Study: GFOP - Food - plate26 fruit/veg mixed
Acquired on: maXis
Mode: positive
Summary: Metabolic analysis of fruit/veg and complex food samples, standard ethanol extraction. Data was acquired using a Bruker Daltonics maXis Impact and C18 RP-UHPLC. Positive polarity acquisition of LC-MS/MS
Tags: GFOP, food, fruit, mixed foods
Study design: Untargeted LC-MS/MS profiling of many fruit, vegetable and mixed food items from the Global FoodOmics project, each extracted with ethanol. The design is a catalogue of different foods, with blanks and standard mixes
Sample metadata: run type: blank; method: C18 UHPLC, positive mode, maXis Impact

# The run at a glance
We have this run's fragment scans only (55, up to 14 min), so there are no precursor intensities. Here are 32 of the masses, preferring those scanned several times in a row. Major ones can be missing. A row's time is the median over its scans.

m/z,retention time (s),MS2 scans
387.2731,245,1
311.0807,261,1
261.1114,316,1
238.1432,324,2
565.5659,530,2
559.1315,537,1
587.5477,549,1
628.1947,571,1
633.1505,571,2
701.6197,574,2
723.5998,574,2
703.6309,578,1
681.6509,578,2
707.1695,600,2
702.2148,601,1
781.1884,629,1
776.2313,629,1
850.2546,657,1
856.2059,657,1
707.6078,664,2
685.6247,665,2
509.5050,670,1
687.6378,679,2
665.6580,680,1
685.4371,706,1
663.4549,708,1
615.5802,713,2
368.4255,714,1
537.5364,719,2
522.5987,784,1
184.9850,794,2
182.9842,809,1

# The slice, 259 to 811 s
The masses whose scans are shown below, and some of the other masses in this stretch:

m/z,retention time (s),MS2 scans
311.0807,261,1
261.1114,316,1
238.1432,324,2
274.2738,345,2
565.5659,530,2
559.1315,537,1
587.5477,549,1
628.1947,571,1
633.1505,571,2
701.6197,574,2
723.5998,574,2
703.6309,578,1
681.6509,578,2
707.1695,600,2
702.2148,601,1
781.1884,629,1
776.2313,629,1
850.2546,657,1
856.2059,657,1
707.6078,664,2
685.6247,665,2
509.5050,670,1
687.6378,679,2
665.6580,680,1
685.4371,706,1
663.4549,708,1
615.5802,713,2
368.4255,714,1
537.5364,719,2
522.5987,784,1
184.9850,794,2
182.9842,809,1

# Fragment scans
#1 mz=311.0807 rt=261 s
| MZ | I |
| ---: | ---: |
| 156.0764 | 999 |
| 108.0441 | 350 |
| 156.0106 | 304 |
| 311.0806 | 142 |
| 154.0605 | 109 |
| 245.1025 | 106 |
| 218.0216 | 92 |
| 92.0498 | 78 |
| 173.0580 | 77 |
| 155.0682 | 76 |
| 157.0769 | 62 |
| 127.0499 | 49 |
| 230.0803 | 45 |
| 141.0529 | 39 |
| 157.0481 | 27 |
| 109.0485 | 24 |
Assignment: Assigned ions: 245.1025 C12H13N4O2+, 218.0216 C6H8N3O4S+, 156.0764 C6H10N3O2+, 156.0106 C6H6NO2S+, 154.0605 C6H8N3O2+, 108.0441 C6H6NO+. [M+H]+ of C12H14N4O4S, probably Sulfadimethoxine, COc1cc(NS(=O)(=O)c2ccc(N)cc2)nc(OC)n1. Confidence 0.78. Class: Benzene and substituted derivatives.
Candidates for C12H14N4O4S [M+H]+, with the chance of each: Sulfadimethoxine, COc1cc(NS(=O)(=O)c2ccc(N)cc2)nc(OC)n1, p=0.78; sulphamoprine, COc1cc(OC)nc(NS(=O)(=O)c2ccc(N)cc2)n1, p=0.09; Sulfadoxine, COc1ncnc(NS(=O)(=O)c2ccc(N)cc2)c1OC, p=0.05; not listed, p=0.08

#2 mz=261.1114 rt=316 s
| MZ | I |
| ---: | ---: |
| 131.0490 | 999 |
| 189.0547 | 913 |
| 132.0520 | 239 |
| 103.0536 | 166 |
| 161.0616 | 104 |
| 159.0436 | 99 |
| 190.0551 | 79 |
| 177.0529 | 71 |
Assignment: Fragments: 189.0547 C11H9O3+, 159.0436 C10H7O2+, 131.0490 C9H7O+, 103.0536 C8H7+. Likely formula C15H16O4 ([M+H]+, ion C15H17O4+). Confidence 0.74. Class: Coumarins and derivatives.
Candidates, with the chance of each: Meranzin, COc1ccc2ccc(=O)oc2c1CC(O)C(C)(C)O as [M+H-H2O]+, p=0.13; Isomeranzin, COc1ccc2ccc(=O)oc2c1CC(=O)C(C)C as [M+H]+, p=0.09; Meranzin, COc1ccc2ccc(=O)oc2c1CC1OC1(C)C as [M+H]+, p=0.08; not listed, p=0.70

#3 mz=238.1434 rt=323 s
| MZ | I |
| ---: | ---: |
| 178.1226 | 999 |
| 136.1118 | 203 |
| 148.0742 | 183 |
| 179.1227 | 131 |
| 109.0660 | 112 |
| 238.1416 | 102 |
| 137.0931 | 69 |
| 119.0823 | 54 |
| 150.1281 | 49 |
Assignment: Fragment formulas: 178.1226 C11H16NO+, 150.1281 C10H16N+, 148.0742 C9H10NO+, 136.1118 C9H14N+, 109.0660 C7H9O+. Likely formula C13H19NO3 ([M+H]+, ion C13H20NO3+). Confidence 0.86.

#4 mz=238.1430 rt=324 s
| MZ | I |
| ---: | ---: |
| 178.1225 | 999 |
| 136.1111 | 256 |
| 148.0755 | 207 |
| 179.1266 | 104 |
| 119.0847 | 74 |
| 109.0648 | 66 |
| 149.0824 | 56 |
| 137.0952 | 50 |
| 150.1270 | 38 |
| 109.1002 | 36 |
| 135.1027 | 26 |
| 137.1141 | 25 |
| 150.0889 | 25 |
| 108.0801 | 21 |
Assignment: Assigned product ions: 178.1225 C11H16NO+, 148.0755 C9H10NO+, 136.1111 C9H14N+, 119.0847 C9H11+. Likely formula C13H19NO3 ([M+H]+, ion C13H20NO3+). Confidence 0.86.

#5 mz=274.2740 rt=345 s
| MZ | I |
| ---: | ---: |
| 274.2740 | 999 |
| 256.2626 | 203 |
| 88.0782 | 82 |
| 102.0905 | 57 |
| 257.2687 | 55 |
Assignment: Fragments: 256.2626 C16H34NO+, 102.0905 C5H12NO+. Likely formula C16H35NO2 ([M+H]+, ion C16H36NO2+). Confidence 0.86.
Candidates, with the chance of each: Lauryldiethanolamine, CCCCCCCCCCCCN(CCO)CCO as [M+H]+, p=0.27; Palmitic acid, CCCCCCCCCCCCCCCC(=O)O as [M+NH4]+, p=0.06; not listed, p=0.67

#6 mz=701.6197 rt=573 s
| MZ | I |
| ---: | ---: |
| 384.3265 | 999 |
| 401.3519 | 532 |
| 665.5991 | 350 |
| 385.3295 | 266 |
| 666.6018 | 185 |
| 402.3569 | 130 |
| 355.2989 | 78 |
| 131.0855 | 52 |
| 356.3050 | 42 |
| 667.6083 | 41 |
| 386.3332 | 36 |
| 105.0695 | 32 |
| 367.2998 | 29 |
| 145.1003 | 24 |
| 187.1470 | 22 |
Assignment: Peaks explained: 665.5991 C44H77N2O2+, 401.3519 C26H45N2O+, 384.3265 C26H42NO+. Ion formula probably C44H81N2O4+. Confidence 0.67. Class: Fatty Acyls.
Candidates for C44H80N2O4 [M+H]+, with the chance of each: CCCCCCC(O)CCCCCCCCCCC(=O)NCc1cccc(CNC(=O)CCCCCCCCCCC(O)CCCCCC)c1, p=0.28; CCCCCCC(O)CCCCCCCCCCC(=O)NCc1ccc(CNC(=O)CCCCCCCCCCC(O)CCCCCC)cc1, p=0.17; CCCCCCCC(O)CCCCCCCCCC(=O)NCc1cccc(CNC(=O)CCCCCCCCCC(O)CCCCCCC)c1, p=0.03; not listed, p=0.52

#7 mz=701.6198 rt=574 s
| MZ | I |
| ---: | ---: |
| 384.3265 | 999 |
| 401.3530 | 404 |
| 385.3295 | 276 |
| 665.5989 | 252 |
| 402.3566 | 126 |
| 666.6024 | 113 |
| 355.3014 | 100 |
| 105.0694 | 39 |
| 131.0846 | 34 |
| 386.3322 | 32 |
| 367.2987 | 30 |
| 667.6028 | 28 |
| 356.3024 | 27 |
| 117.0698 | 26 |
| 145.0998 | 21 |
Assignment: Assigned ions: 665.5989 C44H77N2O2+, 401.3530 C26H45N2O+, 384.3265 C26H42NO+, 355.3014 C25H39O+. Ion formula probably C44H81N2O4+. Confidence 0.67. Class: Fatty Acyls.
Candidates for C44H80N2O4 [M+H]+, with the chance of each: CCCCCCC(O)CCCCCCCCCCC(=O)NCc1cccc(CNC(=O)CCCCCCCCCCC(O)CCCCCC)c1, p=0.28; CCCCCCC(O)CCCCCCCCCCC(=O)NCc1ccc(CNC(=O)CCCCCCCCCCC(O)CCCCCC)cc1, p=0.17; CCCCCCCC(O)CCCCCCCCCC(=O)NCc1cccc(CNC(=O)CCCCCCCCCC(O)CCCCCCC)c1, p=0.03; not listed, p=0.52

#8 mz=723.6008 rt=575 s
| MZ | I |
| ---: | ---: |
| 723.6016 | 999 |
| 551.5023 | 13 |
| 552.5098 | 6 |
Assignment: Likely formula C44H80N2O4 ([M+Na]+, ion C44H80N2NaO4+). Another ion of the same compound would help confirm this. Confidence 0.72.

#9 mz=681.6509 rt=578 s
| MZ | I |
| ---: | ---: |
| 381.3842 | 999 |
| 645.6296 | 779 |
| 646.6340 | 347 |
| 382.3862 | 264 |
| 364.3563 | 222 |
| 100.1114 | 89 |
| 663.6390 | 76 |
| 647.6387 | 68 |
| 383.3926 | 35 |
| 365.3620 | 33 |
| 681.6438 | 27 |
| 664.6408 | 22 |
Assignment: [M+H]+ of C42H84N2O4; a weak lead is CCCCCCC(O)CCCCCCCCCCC(=O)NCCCCCCNC(=O)CCCCCCCCCCC(O)CCCCCC or something close to it. Confidence 0.51. Class: Fatty Acyls.

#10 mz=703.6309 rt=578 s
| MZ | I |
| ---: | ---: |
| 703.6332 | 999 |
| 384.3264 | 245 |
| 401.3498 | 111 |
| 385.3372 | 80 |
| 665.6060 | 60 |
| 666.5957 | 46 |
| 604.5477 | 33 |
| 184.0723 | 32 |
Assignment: Appears at about the same time as scan 9, and together they fit one molecule, C42H84N2O4, as [M+H]+ there and [M+Na]+ here. From this scan alone: [M+H]+ of C44H82N2O4; a weak lead is CCCCCCCCC=CCCCCCCCC(=O)OCC(CN1CCN(C)CC1)OC(=O)CCCCCCCC=CCCCCCCCC or something close to it. This scan alone may not settle the call. Confidence 0.63.

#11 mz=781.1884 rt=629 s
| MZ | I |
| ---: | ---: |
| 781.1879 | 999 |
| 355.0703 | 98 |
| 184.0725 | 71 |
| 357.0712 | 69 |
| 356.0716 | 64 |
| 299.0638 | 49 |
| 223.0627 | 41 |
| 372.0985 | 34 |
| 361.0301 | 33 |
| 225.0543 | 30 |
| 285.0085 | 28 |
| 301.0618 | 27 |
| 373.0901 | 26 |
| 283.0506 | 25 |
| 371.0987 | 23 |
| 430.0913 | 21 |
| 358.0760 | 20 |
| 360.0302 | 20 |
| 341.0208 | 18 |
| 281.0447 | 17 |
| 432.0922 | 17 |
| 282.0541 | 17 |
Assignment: Reads as siloxane background ion. This scan alone may not settle the call. Confidence 0.93.

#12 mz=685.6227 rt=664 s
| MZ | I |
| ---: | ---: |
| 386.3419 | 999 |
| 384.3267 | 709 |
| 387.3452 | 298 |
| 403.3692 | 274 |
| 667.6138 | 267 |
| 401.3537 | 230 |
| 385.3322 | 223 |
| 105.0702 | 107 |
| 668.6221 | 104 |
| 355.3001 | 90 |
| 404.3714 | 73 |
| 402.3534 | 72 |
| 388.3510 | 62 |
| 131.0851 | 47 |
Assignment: Peaks explained: 667.6138 C44H79N2O2+, 403.3692 C26H47N2O+, 401.3537 C26H45N2O+, 386.3419 C26H44NO+, 384.3267 C26H42NO+, 105.0702 C8H9+. Ion formula probably C44H81N2O3+. Confidence 0.59.
Candidates for C44H80N2O3 [M+H]+, with the chance of each: CCCCCCCCCCCCCCCCCC(=O)NCc1cccc(CNC(=O)CCCCCCCCCCC(O)CCCCCC)c1, p=0.26; not listed, p=0.74

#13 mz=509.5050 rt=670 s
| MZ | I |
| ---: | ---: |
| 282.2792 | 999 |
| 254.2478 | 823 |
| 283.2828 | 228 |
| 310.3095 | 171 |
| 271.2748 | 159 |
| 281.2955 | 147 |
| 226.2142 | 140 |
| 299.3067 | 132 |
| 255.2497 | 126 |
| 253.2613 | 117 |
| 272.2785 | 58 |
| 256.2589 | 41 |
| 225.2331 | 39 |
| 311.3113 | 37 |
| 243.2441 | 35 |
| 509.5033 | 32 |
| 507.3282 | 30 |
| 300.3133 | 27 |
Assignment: Assigned ions: 310.3095 C20H40NO+, 282.2792 C18H36NO+, 281.2955 C18H37N2+, 271.2748 C16H35N2O+, 254.2478 C16H32NO+, 226.2142 C14H28NO+. [M+H]+ of C32H64N2O2; a weak lead is N-[2-(tetradecanoylamino)ethyl]hexadecanamide, CCCCCCCCCCCCCCCC(=O)NCCNC(=O)CCCCCCCCCCCCC or something close to it. Confidence 0.50. Class: Fatty Acyls.

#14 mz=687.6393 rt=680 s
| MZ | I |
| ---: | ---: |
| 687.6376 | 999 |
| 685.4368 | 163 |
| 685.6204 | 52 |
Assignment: Composition C42H84N2NaO3+; not identified further. Another ion of the same compound would help confirm this.

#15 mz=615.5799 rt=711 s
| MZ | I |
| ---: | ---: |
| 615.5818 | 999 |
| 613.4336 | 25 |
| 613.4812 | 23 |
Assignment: Composition C38H76N2NaO2+; not identified further. Another ion of the same compound would help confirm this.

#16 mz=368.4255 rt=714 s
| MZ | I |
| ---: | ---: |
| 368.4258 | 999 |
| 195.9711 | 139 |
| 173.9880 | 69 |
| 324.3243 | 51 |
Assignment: Ion formula probably C25H54N+.

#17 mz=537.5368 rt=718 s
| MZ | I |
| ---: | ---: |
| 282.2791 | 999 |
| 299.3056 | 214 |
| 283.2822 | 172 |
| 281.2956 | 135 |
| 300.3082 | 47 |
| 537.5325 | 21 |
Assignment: Fragment formulas: 299.3056 C18H39N2O+, 282.2791 C18H36NO+, 281.2956 C18H37N2+. [M+H]+ of C34H68N2O2; a weak lead is N-[2-(hexadecanoylamino)ethyl]hexadecanamide, CCCCCCCCCCCCCCCC(=O)NCCNC(=O)CCCCCCCCCCCCCCC or something close to it. Confidence 0.68. Class: Fatty Acyls.

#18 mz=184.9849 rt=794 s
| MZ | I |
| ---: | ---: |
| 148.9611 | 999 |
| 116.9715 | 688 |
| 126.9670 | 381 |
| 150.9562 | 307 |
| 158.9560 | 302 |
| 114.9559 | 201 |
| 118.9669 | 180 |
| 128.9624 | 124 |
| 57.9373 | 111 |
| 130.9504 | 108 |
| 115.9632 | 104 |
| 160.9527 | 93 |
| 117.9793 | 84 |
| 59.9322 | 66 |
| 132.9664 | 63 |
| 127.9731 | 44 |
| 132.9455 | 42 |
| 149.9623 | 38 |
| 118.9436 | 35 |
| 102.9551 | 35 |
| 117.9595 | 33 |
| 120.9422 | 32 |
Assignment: Reads as inorganic or metal-containing ion. Confidence 0.80.

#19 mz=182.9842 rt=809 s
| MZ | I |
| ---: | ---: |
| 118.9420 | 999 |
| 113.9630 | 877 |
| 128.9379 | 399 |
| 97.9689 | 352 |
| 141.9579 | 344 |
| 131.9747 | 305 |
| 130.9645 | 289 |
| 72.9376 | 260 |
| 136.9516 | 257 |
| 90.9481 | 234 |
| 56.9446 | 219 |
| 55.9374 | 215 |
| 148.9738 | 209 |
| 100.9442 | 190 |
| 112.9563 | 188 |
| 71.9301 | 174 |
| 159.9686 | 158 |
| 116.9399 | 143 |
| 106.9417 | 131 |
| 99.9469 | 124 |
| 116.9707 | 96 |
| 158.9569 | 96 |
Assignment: Reads as inorganic or metal-containing ion. Confidence 0.80.

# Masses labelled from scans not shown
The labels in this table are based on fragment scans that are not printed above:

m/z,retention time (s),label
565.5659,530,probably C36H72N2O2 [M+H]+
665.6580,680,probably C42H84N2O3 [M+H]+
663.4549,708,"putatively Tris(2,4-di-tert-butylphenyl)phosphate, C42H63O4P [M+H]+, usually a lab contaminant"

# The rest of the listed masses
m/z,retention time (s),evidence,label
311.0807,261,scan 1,"likely Sulfadimethoxine, C12H14N4O4S [M+H]+, often an added standard"
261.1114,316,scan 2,probably C15H16O4 [M+H]+
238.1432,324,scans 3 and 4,probably C13H19NO3 [M+H]+
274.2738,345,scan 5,probably C16H35NO2 [M+H]+
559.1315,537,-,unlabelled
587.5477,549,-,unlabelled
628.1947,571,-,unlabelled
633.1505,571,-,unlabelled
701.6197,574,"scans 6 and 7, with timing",probably [M+H]+ of the molecule that gives 723.5998 (C44H80N2O4)
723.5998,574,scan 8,probably C44H80N2O4 [M+Na]+
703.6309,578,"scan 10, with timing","tentatively CCCCCCCCC=CCCCCCCCC(=O)OCC(CN1CCN(C)CC1)OC(=O)CCCCCCCC=CCCCCCCCC or an isomer, C44H82N2O4 [M+H]+, though it may just be [M+Na]+ of the molecule that gives 681.6509 (C42H84N2O4), usually a lab contaminant"
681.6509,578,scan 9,"tentatively CCCCCCC(O)CCCCCCCCCCC(=O)NCCCCCCNC(=O)CCCCCCCCCCC(O)CCCCCC or an isomer, C42H84N2O4 [M+H]+, usually a lab contaminant"
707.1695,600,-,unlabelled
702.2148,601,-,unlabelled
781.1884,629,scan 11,probably a siloxane background ion
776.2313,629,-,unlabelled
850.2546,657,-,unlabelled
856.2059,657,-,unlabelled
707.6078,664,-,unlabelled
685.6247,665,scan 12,tentatively C44H81N2O3+
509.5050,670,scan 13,"tentatively N-[2-(tetradecanoylamino)ethyl]hexadecanamide or an isomer, C32H64N2O2 [M+H]+, usually a lab contaminant"
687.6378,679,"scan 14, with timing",probably [M+Na]+ of the molecule that gives 665.6580 (C42H84N2O3)
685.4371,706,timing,"probably [M+Na]+ of the molecule that gives 663.4549 (putatively Tris(2,4-di-tert-butylphenyl)phosphate), usually a lab contaminant"
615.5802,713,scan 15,probably C38H76N2NaO2+
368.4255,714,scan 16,tentatively C25H54N+
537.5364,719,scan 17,"tentatively N-[2-(hexadecanoylamino)ethyl]hexadecanamide or an isomer, C34H68N2O2 [M+H]+, usually a lab contaminant"
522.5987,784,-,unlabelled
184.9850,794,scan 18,probably an inorganic or metal-containing ion
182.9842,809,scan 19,probably an inorganic or metal-containing ion

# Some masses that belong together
- At 574 s, 2 masses probably come from one molecule, C44H80N2O4: 723.5998 [M+Na]+ and 701.6197 [M+H]+.
- At 680 s, 2 masses probably come from one molecule, C42H84N2O3: 665.6580 [M+H]+ and 687.6378 [M+Na]+.
- At 708 s, 2 masses probably come from one molecule, putatively Tris(2,4-di-tert-butylphenyl)phosphate (C42H63O4P), usually a lab contaminant: 663.4549 [M+H]+ and 685.4371 [M+Na]+.